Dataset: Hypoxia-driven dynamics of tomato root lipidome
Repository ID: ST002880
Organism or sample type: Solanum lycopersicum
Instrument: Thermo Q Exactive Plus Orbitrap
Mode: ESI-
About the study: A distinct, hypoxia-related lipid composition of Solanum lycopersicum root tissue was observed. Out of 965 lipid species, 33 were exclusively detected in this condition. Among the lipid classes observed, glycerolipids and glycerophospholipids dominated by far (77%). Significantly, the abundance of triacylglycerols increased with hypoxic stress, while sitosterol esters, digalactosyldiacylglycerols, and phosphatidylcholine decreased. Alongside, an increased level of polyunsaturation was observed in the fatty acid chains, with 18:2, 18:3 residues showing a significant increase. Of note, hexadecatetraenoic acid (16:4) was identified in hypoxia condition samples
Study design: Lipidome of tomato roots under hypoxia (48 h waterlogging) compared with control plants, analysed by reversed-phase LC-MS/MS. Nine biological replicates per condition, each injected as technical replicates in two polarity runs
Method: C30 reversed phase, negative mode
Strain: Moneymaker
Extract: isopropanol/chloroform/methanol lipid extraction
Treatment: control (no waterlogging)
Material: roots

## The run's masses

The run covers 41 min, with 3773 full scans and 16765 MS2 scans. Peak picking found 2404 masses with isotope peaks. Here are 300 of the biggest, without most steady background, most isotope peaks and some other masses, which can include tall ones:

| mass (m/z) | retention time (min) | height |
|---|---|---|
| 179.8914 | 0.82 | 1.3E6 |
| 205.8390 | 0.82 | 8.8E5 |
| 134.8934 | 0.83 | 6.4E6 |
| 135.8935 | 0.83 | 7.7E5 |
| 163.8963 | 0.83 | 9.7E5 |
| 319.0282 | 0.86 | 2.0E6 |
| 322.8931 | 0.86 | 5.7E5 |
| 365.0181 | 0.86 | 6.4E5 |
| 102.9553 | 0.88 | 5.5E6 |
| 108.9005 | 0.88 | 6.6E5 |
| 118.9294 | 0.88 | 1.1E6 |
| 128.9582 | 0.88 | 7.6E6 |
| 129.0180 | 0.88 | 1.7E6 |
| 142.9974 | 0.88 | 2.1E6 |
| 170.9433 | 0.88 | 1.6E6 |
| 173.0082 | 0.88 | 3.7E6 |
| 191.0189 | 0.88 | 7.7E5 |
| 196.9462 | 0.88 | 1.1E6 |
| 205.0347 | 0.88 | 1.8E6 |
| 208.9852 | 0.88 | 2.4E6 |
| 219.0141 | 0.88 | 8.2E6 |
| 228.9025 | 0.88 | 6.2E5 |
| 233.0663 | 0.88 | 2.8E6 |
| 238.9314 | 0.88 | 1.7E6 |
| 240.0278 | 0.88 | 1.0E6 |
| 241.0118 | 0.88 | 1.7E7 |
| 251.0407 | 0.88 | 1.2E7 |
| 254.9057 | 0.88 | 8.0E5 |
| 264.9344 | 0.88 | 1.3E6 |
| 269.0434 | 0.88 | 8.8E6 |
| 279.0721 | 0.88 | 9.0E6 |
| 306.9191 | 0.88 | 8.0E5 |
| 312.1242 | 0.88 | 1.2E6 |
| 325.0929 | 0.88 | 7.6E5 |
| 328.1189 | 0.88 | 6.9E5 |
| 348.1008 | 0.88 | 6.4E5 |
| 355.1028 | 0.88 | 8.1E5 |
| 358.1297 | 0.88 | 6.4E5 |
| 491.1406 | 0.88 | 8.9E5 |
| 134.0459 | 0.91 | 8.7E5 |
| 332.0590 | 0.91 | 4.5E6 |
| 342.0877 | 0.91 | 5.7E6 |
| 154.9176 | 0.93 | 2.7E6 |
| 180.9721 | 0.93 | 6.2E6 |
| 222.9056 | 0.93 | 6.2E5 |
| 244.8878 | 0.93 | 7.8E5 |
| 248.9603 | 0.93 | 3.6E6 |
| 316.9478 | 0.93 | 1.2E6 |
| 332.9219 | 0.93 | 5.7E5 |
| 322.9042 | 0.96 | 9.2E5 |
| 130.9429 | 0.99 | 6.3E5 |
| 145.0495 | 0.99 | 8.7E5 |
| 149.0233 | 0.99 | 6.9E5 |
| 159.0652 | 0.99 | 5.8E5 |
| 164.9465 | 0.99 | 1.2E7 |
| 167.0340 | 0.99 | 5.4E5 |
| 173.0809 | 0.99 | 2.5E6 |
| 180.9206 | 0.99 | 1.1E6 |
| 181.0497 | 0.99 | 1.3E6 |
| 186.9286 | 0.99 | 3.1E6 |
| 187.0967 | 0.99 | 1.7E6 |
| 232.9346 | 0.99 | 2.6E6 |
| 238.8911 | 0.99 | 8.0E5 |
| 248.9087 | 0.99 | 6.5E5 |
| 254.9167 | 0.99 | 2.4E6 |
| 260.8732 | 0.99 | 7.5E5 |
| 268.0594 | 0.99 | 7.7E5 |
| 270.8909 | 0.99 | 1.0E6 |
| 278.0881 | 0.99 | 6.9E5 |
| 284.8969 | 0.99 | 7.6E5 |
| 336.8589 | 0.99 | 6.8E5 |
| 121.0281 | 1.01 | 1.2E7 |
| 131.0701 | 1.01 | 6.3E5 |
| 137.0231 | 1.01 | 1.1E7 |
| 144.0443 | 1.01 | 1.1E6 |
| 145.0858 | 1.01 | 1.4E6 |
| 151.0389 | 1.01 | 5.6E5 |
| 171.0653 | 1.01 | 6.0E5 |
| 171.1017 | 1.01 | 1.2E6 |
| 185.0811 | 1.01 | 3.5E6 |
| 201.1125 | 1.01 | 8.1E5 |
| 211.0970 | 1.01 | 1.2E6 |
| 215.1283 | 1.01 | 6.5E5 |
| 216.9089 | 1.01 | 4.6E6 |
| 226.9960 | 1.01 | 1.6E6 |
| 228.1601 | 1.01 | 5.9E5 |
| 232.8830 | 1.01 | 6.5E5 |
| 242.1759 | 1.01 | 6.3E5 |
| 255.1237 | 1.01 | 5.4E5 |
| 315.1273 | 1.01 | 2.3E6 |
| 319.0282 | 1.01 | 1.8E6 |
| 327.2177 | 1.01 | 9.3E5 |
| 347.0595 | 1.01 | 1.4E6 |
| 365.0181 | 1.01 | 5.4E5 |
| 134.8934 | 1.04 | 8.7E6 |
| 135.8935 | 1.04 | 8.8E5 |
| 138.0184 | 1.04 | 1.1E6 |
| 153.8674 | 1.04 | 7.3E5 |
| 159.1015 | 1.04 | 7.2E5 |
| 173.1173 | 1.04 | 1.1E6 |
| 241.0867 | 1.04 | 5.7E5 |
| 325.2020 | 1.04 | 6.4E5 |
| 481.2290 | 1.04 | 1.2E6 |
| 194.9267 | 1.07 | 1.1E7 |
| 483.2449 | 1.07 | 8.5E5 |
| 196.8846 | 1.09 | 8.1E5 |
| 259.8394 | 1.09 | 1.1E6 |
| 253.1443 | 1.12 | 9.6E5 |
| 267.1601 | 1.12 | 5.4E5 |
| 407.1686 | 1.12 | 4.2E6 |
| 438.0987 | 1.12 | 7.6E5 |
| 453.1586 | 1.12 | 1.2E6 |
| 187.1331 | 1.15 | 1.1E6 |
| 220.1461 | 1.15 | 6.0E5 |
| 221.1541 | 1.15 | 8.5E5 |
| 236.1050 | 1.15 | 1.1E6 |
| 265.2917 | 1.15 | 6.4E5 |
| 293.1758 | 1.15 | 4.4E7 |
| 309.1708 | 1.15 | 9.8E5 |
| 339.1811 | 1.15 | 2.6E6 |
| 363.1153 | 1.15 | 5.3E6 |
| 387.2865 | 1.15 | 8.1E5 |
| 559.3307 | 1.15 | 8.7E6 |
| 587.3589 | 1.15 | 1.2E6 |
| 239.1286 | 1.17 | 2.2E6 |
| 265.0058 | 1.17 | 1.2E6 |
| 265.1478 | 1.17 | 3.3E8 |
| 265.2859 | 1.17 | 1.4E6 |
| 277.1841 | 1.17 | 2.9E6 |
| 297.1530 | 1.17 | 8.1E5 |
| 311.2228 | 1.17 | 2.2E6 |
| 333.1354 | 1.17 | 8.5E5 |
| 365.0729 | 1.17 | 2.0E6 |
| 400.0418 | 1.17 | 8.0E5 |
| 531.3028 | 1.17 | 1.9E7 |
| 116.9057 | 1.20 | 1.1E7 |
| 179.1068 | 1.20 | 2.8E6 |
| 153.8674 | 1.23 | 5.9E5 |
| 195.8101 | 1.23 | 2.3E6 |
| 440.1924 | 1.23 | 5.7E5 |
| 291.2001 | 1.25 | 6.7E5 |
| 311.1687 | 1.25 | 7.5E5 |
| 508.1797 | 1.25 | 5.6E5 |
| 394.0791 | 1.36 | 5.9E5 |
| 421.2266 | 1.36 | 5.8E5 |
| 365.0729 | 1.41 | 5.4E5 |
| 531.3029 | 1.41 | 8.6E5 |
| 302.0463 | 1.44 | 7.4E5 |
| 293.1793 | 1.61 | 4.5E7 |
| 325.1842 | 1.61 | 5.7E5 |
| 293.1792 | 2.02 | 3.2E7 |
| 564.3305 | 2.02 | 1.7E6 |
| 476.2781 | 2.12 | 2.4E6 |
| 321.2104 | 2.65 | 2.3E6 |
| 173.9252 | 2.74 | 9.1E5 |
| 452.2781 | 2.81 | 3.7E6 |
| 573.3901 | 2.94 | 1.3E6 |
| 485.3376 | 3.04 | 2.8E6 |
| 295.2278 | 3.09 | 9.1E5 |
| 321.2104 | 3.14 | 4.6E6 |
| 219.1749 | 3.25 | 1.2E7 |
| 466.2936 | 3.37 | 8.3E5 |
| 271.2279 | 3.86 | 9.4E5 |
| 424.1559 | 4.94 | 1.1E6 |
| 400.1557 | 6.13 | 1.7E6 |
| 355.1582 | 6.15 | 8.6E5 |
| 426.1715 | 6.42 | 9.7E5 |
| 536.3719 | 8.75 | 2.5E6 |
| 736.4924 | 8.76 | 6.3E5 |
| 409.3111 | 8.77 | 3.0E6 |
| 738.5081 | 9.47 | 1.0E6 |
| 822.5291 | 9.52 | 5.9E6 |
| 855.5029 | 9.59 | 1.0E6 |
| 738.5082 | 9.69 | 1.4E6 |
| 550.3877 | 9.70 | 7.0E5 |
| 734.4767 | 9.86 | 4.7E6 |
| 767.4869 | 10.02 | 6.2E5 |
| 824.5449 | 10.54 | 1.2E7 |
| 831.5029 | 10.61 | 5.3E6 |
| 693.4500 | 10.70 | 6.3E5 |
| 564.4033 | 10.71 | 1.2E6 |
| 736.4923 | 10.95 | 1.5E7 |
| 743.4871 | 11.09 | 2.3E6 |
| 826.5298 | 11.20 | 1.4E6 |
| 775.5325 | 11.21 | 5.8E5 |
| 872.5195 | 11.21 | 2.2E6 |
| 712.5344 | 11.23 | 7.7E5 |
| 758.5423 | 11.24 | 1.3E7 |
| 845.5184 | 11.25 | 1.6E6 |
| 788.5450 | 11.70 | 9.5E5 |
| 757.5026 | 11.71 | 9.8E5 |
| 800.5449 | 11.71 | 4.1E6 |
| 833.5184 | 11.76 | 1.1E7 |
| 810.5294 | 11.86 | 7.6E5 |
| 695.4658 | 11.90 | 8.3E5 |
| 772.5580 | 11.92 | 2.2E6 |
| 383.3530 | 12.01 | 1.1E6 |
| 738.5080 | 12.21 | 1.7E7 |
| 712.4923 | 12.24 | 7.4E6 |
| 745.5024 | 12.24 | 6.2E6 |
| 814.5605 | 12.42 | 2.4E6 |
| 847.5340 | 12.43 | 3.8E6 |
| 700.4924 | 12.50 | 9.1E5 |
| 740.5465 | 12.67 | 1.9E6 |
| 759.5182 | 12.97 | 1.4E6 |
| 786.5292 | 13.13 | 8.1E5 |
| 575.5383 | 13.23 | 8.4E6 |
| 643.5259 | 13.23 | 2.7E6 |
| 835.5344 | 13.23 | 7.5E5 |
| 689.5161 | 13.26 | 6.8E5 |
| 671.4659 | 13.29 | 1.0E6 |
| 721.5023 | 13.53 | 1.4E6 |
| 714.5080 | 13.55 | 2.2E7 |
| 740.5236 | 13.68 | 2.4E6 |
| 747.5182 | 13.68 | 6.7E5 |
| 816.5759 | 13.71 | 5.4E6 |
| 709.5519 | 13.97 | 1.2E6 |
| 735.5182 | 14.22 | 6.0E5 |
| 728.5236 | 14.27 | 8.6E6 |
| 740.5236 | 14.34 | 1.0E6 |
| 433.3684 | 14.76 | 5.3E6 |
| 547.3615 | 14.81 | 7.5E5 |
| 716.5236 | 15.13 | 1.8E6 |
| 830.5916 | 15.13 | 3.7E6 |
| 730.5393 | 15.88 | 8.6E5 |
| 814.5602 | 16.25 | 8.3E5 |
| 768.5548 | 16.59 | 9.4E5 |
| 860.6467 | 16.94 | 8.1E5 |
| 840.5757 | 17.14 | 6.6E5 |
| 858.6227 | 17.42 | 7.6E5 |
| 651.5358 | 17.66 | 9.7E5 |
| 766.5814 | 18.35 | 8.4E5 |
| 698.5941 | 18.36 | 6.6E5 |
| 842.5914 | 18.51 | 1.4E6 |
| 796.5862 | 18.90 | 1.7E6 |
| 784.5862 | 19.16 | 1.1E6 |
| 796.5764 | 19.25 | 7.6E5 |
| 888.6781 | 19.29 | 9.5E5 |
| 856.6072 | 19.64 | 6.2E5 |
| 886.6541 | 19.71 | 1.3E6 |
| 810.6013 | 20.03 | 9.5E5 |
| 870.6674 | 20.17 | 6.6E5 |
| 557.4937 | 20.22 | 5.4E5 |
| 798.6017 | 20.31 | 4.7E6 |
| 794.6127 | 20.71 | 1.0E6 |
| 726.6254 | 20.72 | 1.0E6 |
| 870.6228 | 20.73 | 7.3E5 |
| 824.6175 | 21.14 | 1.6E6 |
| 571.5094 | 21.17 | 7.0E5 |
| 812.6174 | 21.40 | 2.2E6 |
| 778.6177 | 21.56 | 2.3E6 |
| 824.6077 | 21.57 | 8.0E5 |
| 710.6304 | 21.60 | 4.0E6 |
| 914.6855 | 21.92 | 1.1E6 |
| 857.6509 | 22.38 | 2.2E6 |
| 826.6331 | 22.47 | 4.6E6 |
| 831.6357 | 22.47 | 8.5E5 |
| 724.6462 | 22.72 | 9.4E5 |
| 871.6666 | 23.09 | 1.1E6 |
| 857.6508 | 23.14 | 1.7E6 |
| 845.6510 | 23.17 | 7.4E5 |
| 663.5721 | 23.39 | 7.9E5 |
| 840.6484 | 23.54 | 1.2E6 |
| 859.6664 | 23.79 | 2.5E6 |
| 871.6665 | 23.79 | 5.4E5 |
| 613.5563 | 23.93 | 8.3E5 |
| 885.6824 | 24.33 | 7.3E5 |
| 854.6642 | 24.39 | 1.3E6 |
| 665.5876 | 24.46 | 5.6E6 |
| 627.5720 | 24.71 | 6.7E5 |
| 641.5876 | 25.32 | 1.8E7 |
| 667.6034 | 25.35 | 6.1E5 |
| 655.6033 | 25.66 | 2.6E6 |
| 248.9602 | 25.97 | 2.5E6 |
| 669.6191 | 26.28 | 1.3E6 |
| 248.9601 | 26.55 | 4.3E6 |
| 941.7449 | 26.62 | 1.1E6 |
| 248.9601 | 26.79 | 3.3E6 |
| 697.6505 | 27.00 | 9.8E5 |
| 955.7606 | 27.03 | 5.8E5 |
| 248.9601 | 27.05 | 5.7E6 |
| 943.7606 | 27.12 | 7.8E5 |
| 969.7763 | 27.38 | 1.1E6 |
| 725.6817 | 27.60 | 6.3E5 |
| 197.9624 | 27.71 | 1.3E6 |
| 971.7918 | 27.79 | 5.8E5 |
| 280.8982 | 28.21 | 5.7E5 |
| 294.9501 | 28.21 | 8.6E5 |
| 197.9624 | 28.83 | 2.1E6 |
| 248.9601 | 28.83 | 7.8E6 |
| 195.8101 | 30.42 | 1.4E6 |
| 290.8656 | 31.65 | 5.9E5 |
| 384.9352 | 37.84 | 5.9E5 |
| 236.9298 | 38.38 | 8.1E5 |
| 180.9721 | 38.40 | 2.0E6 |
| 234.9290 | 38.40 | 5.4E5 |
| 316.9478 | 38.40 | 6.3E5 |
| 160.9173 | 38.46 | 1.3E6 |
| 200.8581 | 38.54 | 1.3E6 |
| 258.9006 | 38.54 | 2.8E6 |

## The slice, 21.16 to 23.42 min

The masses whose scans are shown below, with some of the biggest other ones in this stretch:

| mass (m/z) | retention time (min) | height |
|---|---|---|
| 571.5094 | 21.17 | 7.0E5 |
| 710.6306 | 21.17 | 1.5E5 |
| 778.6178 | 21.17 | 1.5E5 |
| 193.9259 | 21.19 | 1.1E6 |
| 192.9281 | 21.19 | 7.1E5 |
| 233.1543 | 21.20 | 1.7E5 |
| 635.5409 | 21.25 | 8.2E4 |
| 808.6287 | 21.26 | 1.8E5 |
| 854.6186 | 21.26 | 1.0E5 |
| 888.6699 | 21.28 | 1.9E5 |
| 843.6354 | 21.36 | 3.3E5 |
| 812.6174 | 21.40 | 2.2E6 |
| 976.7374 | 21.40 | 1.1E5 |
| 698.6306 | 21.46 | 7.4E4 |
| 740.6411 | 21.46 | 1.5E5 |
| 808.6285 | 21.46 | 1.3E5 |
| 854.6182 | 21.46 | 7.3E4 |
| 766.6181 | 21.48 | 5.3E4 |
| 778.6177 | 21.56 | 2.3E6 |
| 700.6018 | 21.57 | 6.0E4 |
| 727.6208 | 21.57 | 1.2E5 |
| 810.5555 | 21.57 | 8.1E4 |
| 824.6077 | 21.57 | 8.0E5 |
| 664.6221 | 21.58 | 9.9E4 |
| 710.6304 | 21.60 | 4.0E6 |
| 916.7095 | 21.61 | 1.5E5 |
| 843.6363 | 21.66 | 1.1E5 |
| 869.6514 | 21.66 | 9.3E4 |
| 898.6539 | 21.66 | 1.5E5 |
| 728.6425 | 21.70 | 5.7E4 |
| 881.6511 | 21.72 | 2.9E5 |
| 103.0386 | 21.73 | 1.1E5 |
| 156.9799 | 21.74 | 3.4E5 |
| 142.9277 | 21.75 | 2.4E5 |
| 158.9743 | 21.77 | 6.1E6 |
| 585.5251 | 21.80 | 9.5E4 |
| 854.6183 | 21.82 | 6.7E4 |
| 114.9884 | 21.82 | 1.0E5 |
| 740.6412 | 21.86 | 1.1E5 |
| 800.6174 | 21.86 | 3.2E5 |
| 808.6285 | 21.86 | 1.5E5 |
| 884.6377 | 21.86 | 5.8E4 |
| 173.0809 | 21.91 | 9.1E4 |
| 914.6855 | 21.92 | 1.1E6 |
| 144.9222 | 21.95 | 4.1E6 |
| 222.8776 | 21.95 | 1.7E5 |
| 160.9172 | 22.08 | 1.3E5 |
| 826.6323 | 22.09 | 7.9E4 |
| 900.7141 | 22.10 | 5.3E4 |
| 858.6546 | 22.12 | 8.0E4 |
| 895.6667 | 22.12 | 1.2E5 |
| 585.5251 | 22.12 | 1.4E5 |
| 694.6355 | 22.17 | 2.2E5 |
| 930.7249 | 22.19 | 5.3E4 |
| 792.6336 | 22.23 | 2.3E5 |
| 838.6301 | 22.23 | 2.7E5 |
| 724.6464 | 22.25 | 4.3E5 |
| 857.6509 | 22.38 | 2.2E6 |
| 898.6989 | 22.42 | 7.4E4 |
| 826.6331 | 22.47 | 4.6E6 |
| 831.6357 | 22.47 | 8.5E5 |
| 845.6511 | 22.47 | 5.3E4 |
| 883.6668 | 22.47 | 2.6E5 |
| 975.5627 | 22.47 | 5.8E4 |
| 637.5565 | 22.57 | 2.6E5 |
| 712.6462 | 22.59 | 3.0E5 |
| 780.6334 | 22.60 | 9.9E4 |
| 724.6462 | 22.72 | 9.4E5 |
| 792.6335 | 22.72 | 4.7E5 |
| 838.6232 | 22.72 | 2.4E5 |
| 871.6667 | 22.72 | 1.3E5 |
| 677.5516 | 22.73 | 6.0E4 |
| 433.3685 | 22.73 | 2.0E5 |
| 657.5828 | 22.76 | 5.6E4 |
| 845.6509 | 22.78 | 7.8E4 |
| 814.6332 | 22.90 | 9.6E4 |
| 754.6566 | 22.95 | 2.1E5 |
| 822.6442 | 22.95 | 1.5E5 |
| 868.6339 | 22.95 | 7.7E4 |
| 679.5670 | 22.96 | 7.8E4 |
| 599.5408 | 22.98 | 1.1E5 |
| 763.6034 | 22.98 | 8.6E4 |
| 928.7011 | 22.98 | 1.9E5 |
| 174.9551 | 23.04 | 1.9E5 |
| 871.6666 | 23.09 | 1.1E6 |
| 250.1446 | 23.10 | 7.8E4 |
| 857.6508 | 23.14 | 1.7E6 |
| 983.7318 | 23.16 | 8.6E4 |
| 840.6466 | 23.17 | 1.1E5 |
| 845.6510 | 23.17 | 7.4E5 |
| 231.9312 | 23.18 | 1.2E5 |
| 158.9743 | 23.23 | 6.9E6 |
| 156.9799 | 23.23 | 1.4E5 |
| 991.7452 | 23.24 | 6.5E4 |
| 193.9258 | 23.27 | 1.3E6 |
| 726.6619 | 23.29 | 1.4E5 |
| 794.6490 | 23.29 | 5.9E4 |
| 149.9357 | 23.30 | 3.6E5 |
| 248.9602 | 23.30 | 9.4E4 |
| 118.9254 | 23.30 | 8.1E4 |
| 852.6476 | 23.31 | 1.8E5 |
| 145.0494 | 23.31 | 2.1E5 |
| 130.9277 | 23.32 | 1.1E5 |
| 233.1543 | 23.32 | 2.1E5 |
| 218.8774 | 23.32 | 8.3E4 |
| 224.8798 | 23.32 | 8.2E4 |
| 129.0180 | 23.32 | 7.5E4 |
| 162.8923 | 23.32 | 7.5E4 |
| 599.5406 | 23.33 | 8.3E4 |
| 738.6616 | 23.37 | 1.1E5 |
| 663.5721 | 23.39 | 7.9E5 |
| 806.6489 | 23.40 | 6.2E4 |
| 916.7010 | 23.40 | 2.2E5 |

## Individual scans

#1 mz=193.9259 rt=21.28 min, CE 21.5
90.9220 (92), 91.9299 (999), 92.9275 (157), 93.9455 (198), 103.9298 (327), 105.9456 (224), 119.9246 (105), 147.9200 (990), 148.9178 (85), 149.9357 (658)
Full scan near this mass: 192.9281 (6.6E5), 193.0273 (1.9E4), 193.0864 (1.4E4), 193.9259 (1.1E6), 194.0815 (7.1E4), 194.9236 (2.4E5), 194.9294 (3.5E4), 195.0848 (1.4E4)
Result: Likely inorganic or metal-containing ion. (p = 0.80)

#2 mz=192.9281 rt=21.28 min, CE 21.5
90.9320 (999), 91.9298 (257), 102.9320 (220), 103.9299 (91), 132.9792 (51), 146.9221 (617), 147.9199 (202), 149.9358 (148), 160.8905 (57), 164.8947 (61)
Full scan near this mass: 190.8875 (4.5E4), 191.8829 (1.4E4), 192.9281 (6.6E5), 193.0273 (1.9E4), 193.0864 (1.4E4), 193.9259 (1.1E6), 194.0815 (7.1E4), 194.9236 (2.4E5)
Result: Likely inorganic or metal-containing ion. (p = 0.80)

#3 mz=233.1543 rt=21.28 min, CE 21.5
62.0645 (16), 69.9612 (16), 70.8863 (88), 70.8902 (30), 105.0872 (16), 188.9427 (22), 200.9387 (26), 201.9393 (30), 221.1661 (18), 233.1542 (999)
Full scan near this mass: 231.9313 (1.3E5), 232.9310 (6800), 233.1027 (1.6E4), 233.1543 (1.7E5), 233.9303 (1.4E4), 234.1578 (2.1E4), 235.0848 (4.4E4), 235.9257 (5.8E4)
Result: Likely inorganic or metal-containing ion. (p = 0.80)

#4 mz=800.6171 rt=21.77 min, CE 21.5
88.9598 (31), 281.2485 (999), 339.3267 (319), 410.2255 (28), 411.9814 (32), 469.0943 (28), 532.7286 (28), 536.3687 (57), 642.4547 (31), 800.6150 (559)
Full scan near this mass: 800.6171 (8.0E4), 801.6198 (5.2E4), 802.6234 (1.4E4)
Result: Ion C45H87NO8P-, likely [M-H]- of C45H88NO8P; structure open. (p = 0.99). Class: Glycerophospholipids.
Annotated peaks:
- 800.6150 C45H87NO8P- (precursor)
- 339.3267 C22H43O2-
- 281.2485 C18H33O2-

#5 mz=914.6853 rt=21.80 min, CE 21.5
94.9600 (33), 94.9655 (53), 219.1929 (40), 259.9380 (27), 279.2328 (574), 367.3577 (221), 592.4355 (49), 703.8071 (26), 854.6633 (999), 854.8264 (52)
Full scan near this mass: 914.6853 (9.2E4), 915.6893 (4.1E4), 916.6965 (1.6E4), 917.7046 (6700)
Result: [M+HCOO]- of PC 18:2_24:0, C50H96NO8P (rule-based lipid annotation).
Annotated peaks:
- 854.6633 C49H93NO8P- loss of C2H4O2
- 592.4355 C31H63NO7P-
- 367.3577 C24H47O2-
- 279.2328 C18H31O2-

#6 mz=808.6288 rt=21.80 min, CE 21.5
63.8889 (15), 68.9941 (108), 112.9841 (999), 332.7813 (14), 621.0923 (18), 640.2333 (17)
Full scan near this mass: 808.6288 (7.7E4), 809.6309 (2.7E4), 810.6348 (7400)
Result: Ion formula probably C45H87NNaO9-. This ion alone may not settle the call.

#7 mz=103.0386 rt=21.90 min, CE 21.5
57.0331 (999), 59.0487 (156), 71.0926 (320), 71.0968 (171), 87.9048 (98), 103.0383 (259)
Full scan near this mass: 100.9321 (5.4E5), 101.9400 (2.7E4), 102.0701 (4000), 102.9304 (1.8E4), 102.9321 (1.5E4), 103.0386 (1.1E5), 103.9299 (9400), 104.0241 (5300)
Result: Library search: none. No confident formula. Neutral losses: CO2 to 59.0487, CH2O2 to 57.0331.

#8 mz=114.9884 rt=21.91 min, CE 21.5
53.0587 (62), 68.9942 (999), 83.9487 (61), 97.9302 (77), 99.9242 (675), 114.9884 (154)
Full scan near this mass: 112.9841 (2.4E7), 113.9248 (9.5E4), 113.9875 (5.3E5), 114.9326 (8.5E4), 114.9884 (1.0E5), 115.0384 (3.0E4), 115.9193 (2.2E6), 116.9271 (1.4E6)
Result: Likely inorganic or metal-containing ion. A better scan would help confirm this. (p = 0.78) The spectrum may be mixed.

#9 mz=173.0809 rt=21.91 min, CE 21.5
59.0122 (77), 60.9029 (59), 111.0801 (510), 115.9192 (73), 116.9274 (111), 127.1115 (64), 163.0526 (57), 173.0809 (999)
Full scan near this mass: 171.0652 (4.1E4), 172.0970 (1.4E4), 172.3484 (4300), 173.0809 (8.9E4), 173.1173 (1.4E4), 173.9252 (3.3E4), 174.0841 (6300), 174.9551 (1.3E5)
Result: Likely inorganic or metal-containing ion. A better scan would help confirm this. (p = 0.78)

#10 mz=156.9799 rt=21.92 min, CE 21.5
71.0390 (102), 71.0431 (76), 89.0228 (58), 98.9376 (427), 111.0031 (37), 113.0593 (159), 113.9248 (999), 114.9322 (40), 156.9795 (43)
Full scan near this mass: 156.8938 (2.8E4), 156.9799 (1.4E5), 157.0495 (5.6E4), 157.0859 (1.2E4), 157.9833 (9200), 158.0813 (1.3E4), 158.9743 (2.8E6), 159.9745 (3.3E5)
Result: Likely inorganic or metal-containing ion. (p = 0.80)

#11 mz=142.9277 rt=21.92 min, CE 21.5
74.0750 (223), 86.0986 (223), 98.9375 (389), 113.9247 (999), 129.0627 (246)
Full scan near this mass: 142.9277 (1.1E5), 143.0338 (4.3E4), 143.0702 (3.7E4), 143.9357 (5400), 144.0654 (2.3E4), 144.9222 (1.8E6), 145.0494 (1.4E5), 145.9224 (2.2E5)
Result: Likely inorganic or metal-containing ion. A better scan would help confirm this. (p = 0.78)

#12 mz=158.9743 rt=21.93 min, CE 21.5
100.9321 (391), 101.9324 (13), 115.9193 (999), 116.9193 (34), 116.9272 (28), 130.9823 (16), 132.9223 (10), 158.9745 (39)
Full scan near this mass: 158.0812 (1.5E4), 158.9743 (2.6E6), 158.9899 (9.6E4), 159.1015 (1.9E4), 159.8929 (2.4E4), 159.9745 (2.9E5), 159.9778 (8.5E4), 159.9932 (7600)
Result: Likely inorganic or metal-containing ion. (p = 0.80)

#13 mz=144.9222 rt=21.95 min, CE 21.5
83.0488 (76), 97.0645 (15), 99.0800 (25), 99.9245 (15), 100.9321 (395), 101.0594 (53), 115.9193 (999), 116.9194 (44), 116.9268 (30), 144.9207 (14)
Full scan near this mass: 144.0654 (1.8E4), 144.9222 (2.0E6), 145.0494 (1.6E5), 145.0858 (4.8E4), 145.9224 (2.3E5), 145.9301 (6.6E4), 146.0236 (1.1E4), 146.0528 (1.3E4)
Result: Likely inorganic or metal-containing ion. (p = 0.80)

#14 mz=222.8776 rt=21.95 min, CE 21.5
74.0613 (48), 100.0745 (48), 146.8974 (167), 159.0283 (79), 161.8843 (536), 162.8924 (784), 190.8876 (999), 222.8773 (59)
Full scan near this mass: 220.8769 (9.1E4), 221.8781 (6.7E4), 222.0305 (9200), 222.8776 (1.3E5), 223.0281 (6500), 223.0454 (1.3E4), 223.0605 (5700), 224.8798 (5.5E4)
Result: Likely inorganic or metal-containing ion. (p = 0.80)

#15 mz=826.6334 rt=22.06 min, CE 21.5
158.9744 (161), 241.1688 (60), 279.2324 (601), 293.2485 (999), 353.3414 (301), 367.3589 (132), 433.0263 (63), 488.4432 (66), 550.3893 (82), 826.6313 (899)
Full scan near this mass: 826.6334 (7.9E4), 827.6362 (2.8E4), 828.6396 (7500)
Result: [M-H]- of PE 42:2, C47H90NO8P. (p = 0.96).
Annotated peaks:
- 826.6313 C47H89NO8P- (precursor)
- 367.3589 C24H47O2-
- 353.3414 C23H45O2-
- 293.2485 C19H33O2-
- 279.2324 C18H31O2-

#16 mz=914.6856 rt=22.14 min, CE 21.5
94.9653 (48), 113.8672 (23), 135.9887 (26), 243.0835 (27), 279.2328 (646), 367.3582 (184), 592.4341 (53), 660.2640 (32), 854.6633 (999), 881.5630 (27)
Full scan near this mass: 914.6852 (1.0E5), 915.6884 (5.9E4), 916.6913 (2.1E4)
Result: PC 18:2_24:0, C50H96NO8P, [M+HCOO]-; phosphatidylcholine by its class-specific fragments.
Annotated peaks:
- 854.6633 C49H93NO8P- loss of C2H4O2
- 592.4341 C31H63NO7P-
- 367.3582 C24H47O2-
- 279.2328 C18H31O2-

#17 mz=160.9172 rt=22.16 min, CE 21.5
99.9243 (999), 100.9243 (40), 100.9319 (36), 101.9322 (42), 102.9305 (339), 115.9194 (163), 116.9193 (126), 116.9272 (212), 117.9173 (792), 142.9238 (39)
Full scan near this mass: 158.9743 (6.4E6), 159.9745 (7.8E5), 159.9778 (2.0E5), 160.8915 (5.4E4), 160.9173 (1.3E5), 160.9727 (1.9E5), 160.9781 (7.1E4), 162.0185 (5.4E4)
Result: Likely inorganic or metal-containing ion. (p = 0.80) The spectrum may be mixed.

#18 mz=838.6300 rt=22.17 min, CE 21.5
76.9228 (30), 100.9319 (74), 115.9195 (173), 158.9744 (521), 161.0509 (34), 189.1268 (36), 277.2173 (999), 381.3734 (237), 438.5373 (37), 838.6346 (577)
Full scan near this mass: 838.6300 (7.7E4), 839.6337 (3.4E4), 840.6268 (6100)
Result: Ion C48H89NO8P-, likely [M-H]- of C48H90NO8P; structure open. (p = 0.81). Class: Glycerophospholipids.
Annotated peaks:
- 838.6346 C48H89NO8P- (precursor)
- 381.3734 C25H49O2-
- 277.2173 C18H29O2-

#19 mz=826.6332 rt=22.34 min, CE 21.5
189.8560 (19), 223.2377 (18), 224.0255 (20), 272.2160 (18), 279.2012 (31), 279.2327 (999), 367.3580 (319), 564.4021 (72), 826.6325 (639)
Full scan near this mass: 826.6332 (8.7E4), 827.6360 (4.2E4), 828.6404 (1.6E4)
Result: Ion C47H89NO8P-, likely [M-H]- of C47H90NO8P; structure open. (p = 0.98). Class: Glycerophospholipids.
Annotated peaks:
- 826.6325 C47H89NO8P- (precursor)
- 564.4021 C29H59NO7P-
- 367.3580 C24H47O2-
- 279.2327 C18H31O2-

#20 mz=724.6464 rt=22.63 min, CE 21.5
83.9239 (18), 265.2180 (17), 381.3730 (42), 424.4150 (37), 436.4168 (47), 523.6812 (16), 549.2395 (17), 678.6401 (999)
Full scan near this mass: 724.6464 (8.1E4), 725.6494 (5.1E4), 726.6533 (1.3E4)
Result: The ion is C44H86NO6-. (p = 1.00). Class: Sphingolipids.
Annotated peaks:
- 678.6401 C43H84NO4- loss of CH2O2
- 436.4168 C28H54NO2-
- 381.3730 C25H49O2-

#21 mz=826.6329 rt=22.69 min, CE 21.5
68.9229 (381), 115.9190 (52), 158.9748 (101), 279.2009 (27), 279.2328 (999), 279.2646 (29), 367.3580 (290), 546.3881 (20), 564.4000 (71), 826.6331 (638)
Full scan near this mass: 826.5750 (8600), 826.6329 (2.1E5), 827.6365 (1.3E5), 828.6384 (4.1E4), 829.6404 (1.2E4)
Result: The ion is C47H89NO8P-. (p = 0.99). Class: Glycerophospholipids.
Annotated peaks:
- 826.6331 C47H89NO8P- (precursor)
- 367.3580 C24H47O2-
- 279.2328 C18H31O2-

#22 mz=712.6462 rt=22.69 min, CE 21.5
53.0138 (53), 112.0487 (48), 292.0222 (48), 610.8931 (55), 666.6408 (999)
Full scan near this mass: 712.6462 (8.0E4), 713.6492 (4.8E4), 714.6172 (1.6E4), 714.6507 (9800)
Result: The ion is C43H86NO6-. (p = 0.96). Class: Sphingolipids.
Annotated peaks:
- 666.6408 C42H84NO4- loss of CH2O2

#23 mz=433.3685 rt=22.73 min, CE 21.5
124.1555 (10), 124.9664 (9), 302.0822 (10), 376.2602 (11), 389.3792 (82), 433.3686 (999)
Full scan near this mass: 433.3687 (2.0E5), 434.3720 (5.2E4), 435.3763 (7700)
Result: The ion is C28H49O3-. (p = 0.95).
Annotated peaks:
- 433.3686 C28H49O3- (precursor)
- 389.3792 C27H49O- loss of CO2

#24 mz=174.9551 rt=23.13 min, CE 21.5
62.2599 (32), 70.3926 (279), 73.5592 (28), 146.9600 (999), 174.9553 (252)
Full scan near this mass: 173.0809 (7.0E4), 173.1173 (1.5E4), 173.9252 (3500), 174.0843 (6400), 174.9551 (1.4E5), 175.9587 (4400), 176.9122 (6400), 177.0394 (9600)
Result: Likely inorganic or metal-containing ion. A better scan would help confirm this. (p = 0.78)

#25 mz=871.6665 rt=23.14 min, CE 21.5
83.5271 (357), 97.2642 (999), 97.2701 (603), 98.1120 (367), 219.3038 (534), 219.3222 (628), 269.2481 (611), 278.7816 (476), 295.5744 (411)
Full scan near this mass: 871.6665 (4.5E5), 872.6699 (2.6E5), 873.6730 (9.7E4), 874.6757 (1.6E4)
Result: Ion formula probably C53H91O9-. Much of the strong signal is not assigned to this ion.

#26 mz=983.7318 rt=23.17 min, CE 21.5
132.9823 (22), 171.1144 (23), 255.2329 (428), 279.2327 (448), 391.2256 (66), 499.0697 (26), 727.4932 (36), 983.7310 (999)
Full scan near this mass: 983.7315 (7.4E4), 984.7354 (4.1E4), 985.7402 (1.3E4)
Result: Ion C56H104O11P-, likely [M-H]- of C56H105O11P; structure open. (p = 1.00). Class: Glycerophospholipids.
Ranked candidates for C56H105O11P [M-H]-:
- CCCCCC=CCC=CCCCCCCCC(=O)OC(COC(=O)CCCCCCCCCCCCCCC)COP(=O)(O)OCC(CO)OC(=O)CCCCCCCCCCCCCCC (0.11)
- CCCCCC=CCC=CCCCCCCCC(=O)OCC(COP(=O)(O)OCC(CO)OC(=O)CCCCCCCCCCCCCCC)OC(=O)CCCCCCCCCCCCCCC (0.09)
- CCCCCC=CCC=CCCCCCCCC(=O)OC(COC(=O)CCCCCCCCCCCCCCC)COP(=O)(O)OCC(O)COC(=O)CCCCCCCCCCCCCCC (in silico) (0.07)
- CCCCCC=CCC=CCCCCCCCC(=O)OC(COC(=O)CCCCCCCCCCCCC)COP(=O)(O)OCC(CO)OC(=O)CCCCCCCCCCCCCCCCC (0.03)
- none of these (0.70)
Annotated peaks:
- 983.7310 C56H104O11P- (precursor)
- 727.4932 C40H72O9P-
- 391.2256 C19H36O6P-
- 279.2327 C18H31O2-
- 255.2329 C16H31O2-

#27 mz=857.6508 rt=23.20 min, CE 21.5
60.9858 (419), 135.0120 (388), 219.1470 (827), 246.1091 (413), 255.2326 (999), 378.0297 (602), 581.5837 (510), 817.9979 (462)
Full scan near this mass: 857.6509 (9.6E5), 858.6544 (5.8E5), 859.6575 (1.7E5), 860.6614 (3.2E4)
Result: Ion formula probably C52H89O9-. A better scan would help confirm this.

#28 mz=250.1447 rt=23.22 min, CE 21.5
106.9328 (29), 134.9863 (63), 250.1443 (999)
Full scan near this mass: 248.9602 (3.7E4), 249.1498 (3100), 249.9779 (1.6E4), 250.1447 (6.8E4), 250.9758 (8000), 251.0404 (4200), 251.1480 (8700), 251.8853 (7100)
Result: Likely inorganic or metal-containing ion. A better scan would help confirm this. (p = 0.78)

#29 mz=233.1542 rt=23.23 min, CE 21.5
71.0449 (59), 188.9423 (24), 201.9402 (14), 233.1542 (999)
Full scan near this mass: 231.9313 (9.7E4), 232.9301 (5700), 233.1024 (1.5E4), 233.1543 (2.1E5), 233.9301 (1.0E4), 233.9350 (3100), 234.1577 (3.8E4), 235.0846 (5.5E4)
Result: Likely inorganic or metal-containing ion. A better scan would help confirm this. (p = 0.78)

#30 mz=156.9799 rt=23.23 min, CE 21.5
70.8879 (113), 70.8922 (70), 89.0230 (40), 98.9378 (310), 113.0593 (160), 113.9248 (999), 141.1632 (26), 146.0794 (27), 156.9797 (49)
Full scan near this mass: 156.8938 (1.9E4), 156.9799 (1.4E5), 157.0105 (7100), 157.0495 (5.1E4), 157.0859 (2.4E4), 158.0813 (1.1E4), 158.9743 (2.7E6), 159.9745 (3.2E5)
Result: Likely inorganic or metal-containing ion. (p = 0.80)

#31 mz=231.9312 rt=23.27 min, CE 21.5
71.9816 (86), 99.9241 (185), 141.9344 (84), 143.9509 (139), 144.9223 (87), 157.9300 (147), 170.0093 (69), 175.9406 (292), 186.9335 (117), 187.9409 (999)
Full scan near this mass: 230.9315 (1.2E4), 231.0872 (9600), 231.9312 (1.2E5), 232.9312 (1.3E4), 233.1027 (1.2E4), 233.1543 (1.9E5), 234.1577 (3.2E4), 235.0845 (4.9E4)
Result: Likely inorganic or metal-containing ion. (p = 0.80)

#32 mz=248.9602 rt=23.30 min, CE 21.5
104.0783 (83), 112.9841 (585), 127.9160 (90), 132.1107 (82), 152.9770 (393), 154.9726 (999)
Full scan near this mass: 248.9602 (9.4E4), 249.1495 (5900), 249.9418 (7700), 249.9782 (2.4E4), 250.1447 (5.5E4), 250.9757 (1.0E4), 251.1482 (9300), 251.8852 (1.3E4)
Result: Likely inorganic or metal-containing ion. (p = 0.80)

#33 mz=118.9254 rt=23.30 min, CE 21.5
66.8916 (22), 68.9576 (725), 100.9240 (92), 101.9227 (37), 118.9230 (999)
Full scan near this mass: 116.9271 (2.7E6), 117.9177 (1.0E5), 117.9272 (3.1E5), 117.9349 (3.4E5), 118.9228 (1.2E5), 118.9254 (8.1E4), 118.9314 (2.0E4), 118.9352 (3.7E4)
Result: Likely inorganic or metal-containing ion. (p = 0.65) The spectrum may be mixed.

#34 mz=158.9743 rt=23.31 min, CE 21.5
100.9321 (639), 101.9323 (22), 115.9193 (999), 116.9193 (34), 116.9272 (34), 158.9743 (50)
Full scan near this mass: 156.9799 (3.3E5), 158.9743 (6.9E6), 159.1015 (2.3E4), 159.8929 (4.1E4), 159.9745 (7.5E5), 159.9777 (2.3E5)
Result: Likely inorganic or metal-containing ion. (p = 0.80)

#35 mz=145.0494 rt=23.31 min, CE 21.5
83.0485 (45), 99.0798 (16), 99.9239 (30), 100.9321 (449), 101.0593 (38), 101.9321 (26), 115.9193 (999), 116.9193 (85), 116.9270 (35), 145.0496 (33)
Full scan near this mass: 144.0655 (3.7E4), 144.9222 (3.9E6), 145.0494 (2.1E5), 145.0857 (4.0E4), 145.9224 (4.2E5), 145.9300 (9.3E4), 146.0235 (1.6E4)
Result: Likely inorganic or metal-containing ion. (p = 0.80) The spectrum may be mixed.

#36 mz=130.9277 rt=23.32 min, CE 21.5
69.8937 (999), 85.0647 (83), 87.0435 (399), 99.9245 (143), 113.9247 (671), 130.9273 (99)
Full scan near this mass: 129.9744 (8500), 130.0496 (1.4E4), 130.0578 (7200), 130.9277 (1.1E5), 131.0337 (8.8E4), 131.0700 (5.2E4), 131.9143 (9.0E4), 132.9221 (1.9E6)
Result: Likely inorganic or metal-containing ion. (p = 0.80) The spectrum may be mixed.

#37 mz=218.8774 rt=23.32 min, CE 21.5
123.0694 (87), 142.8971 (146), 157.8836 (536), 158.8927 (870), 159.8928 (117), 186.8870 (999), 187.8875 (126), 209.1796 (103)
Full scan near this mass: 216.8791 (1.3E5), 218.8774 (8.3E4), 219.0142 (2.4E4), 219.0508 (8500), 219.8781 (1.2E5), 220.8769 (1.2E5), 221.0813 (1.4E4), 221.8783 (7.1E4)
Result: Likely inorganic or metal-containing ion. (p = 0.80)

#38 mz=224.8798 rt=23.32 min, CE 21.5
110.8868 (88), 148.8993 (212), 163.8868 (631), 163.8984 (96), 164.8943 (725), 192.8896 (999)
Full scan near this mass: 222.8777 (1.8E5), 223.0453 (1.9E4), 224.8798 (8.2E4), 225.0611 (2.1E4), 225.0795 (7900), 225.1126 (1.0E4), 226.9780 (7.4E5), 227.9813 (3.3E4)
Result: Likely inorganic or metal-containing ion. (p = 0.80)

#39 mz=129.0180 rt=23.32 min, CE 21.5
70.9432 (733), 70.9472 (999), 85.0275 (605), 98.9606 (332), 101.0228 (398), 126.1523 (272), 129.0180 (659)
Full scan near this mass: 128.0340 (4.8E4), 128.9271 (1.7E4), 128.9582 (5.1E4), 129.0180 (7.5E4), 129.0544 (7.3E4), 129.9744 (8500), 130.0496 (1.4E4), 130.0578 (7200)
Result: Likely inorganic or metal-containing ion. A better scan would help confirm this. (p = 0.78) The spectrum may be mixed.

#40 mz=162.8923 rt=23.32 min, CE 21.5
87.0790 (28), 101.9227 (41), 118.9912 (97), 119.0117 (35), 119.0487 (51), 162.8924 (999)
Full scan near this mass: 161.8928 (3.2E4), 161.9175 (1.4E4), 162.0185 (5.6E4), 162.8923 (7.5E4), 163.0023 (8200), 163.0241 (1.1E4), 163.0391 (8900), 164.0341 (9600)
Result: Likely inorganic or metal-containing ion. A better scan would help confirm this. (p = 0.78)

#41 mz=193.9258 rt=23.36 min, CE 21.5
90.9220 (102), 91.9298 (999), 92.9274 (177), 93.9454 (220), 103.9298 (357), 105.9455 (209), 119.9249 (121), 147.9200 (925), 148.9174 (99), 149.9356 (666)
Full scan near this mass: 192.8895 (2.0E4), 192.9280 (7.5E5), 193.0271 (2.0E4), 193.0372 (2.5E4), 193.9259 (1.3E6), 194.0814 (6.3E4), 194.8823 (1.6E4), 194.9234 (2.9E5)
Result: Likely inorganic or metal-containing ion. (p = 0.80)

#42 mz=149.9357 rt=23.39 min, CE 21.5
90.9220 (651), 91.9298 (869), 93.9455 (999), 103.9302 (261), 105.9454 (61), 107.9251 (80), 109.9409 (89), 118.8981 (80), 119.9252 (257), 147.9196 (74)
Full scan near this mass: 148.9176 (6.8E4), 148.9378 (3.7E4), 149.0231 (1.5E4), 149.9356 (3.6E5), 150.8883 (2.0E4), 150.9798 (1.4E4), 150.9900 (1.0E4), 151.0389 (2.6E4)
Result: Likely inorganic or metal-containing ion. (p = 0.80)

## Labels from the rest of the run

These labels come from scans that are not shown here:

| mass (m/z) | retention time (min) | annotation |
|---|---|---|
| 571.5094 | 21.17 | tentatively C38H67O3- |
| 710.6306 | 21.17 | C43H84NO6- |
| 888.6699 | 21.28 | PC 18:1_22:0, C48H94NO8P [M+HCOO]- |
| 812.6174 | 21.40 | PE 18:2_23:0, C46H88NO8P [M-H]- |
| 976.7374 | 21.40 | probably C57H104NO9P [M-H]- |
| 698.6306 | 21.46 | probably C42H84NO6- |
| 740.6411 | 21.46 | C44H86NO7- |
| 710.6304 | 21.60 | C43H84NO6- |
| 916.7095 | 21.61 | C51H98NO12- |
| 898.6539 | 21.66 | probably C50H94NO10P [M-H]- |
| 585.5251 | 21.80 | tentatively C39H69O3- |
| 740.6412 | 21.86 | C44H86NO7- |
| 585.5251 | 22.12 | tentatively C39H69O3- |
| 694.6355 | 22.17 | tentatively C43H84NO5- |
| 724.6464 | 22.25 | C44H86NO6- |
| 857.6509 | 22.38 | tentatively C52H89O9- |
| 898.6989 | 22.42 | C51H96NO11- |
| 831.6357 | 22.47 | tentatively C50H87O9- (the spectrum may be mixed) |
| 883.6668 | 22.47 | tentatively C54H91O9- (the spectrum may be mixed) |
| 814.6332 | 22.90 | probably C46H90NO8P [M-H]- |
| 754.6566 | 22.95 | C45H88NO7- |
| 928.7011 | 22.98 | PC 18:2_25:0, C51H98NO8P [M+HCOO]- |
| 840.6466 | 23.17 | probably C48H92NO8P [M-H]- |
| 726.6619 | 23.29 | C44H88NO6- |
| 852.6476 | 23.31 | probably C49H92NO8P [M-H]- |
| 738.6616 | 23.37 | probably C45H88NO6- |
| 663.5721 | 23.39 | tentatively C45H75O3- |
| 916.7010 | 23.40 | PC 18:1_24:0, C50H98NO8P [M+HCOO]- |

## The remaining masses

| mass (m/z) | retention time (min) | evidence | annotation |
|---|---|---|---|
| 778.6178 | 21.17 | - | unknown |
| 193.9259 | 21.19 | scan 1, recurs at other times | probably an inorganic or metal-containing ion (perhaps background, or a peak's tail) |
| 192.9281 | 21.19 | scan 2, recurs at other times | probably an inorganic or metal-containing ion (perhaps background, or a peak's tail) |
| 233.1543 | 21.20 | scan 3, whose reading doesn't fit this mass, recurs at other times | unknown (perhaps background, or a peak's tail) |
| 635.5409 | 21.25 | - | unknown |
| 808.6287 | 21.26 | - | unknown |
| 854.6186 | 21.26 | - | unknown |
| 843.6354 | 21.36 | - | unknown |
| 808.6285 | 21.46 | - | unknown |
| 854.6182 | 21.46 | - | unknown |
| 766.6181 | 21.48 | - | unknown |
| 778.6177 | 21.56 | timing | probably [M+HCOO+HCOONa]- of the molecule that gives 710.6304 (C42H83NO4) |
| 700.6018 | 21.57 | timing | probably [M+Cl]- of the molecule that gives 710.6304 (C42H83NO4) |
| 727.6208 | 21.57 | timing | probably [M+NO3]- of the molecule that gives 710.6304 (C42H83NO4) |
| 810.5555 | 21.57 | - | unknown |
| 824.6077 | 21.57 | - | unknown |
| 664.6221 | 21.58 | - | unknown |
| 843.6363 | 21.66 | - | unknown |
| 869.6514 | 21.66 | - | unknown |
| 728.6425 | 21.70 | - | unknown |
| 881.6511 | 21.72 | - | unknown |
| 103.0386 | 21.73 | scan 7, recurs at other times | unknown (perhaps background, or a peak's tail) |
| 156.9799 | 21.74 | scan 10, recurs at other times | probably an inorganic or metal-containing ion (perhaps background, or a peak's tail) |
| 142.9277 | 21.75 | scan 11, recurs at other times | probably an inorganic or metal-containing ion (perhaps background, or a peak's tail) |
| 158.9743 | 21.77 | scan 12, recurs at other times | probably an inorganic or metal-containing ion (perhaps background, or a peak's tail) |
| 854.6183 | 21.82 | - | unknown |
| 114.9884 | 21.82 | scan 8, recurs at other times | probably an inorganic or metal-containing ion (perhaps background, or a peak's tail) |
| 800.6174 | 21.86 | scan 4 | probably C45H88NO8P [M-H]- |
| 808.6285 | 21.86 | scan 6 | tentatively C45H87NNaO9- |
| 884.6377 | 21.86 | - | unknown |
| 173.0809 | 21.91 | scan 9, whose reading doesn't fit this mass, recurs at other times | unknown (perhaps background, or a peak's tail) |
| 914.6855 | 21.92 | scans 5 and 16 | PC 18:2_24:0, C50H96NO8P [M+HCOO]- |
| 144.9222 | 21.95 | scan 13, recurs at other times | probably an inorganic or metal-containing ion (perhaps background, or a peak's tail) |
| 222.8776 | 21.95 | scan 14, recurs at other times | probably an inorganic or metal-containing ion (perhaps background, or a peak's tail) |
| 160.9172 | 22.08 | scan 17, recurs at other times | probably an inorganic or metal-containing ion (perhaps background, or a peak's tail) |
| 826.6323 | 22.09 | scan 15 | PE 42:2, C47H90NO8P [M-H]- |
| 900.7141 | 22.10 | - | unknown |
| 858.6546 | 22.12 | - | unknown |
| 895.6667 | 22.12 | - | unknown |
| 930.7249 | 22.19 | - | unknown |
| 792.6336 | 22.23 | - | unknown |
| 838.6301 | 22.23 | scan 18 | probably C48H90NO8P [M-H]- |
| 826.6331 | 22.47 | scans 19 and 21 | probably C47H90NO8P [M-H]- |
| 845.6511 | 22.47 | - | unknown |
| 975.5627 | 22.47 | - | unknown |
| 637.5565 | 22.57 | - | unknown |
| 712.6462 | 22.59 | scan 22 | C43H86NO6- |
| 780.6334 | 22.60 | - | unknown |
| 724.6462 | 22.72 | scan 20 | C44H86NO6- |
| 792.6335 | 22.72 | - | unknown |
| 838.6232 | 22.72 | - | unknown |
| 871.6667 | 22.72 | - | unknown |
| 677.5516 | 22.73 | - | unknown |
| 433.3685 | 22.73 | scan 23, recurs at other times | C28H49O3- (perhaps background, or a peak's tail) |
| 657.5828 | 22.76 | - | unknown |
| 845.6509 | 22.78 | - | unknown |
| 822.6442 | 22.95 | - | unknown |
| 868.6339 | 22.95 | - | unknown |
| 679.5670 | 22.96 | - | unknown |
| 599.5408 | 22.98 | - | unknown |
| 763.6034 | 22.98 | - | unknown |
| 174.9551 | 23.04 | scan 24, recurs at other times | probably an inorganic or metal-containing ion (perhaps background, or a peak's tail) |
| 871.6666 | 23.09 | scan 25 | tentatively C53H91O9- (the spectrum may be mixed) |
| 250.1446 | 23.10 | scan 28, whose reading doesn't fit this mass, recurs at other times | unknown (perhaps background, or a peak's tail) |
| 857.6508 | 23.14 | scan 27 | tentatively C52H89O9- |
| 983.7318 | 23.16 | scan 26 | probably C56H105O11P [M-H]- |
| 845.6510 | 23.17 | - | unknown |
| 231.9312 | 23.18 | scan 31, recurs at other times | probably an inorganic or metal-containing ion (perhaps background, or a peak's tail) |
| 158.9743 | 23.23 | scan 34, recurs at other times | probably an inorganic or metal-containing ion (perhaps background, or a peak's tail) |
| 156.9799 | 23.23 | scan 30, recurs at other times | probably an inorganic or metal-containing ion (perhaps background, or a peak's tail) |
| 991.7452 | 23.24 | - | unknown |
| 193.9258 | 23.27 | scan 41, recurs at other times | probably an inorganic or metal-containing ion (perhaps background, or a peak's tail) |
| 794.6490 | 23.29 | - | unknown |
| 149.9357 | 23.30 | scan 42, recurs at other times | probably an inorganic or metal-containing ion (perhaps background, or a peak's tail) |
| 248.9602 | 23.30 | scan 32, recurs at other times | probably an inorganic or metal-containing ion (perhaps background, or a peak's tail) |
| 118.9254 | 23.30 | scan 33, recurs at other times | probably an inorganic or metal-containing ion (perhaps background, or a peak's tail) |
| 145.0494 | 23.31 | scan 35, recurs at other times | probably an inorganic or metal-containing ion (perhaps background, or a peak's tail) |
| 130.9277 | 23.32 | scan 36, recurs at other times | probably an inorganic or metal-containing ion (perhaps background, or a peak's tail) |
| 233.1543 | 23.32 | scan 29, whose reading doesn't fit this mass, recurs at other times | unknown (perhaps background, or a peak's tail) |
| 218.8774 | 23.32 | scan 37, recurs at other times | probably an inorganic or metal-containing ion (perhaps background, or a peak's tail) |
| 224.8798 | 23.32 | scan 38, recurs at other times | probably an inorganic or metal-containing ion (perhaps background, or a peak's tail) |
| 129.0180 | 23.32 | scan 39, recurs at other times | probably an inorganic or metal-containing ion (perhaps background, or a peak's tail) |
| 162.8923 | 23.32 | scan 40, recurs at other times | probably an inorganic or metal-containing ion (perhaps background, or a peak's tail) |
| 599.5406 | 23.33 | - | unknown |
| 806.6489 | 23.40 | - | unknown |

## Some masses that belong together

- At 21.60 min, 4 masses probably come from one molecule, C42H83NO4: 710.6304 [M+HCOO]-, 700.6018 [M+Cl]-, 727.6208 [M+NO3]- and 778.6177 [M+HCOO+HCOONa]-.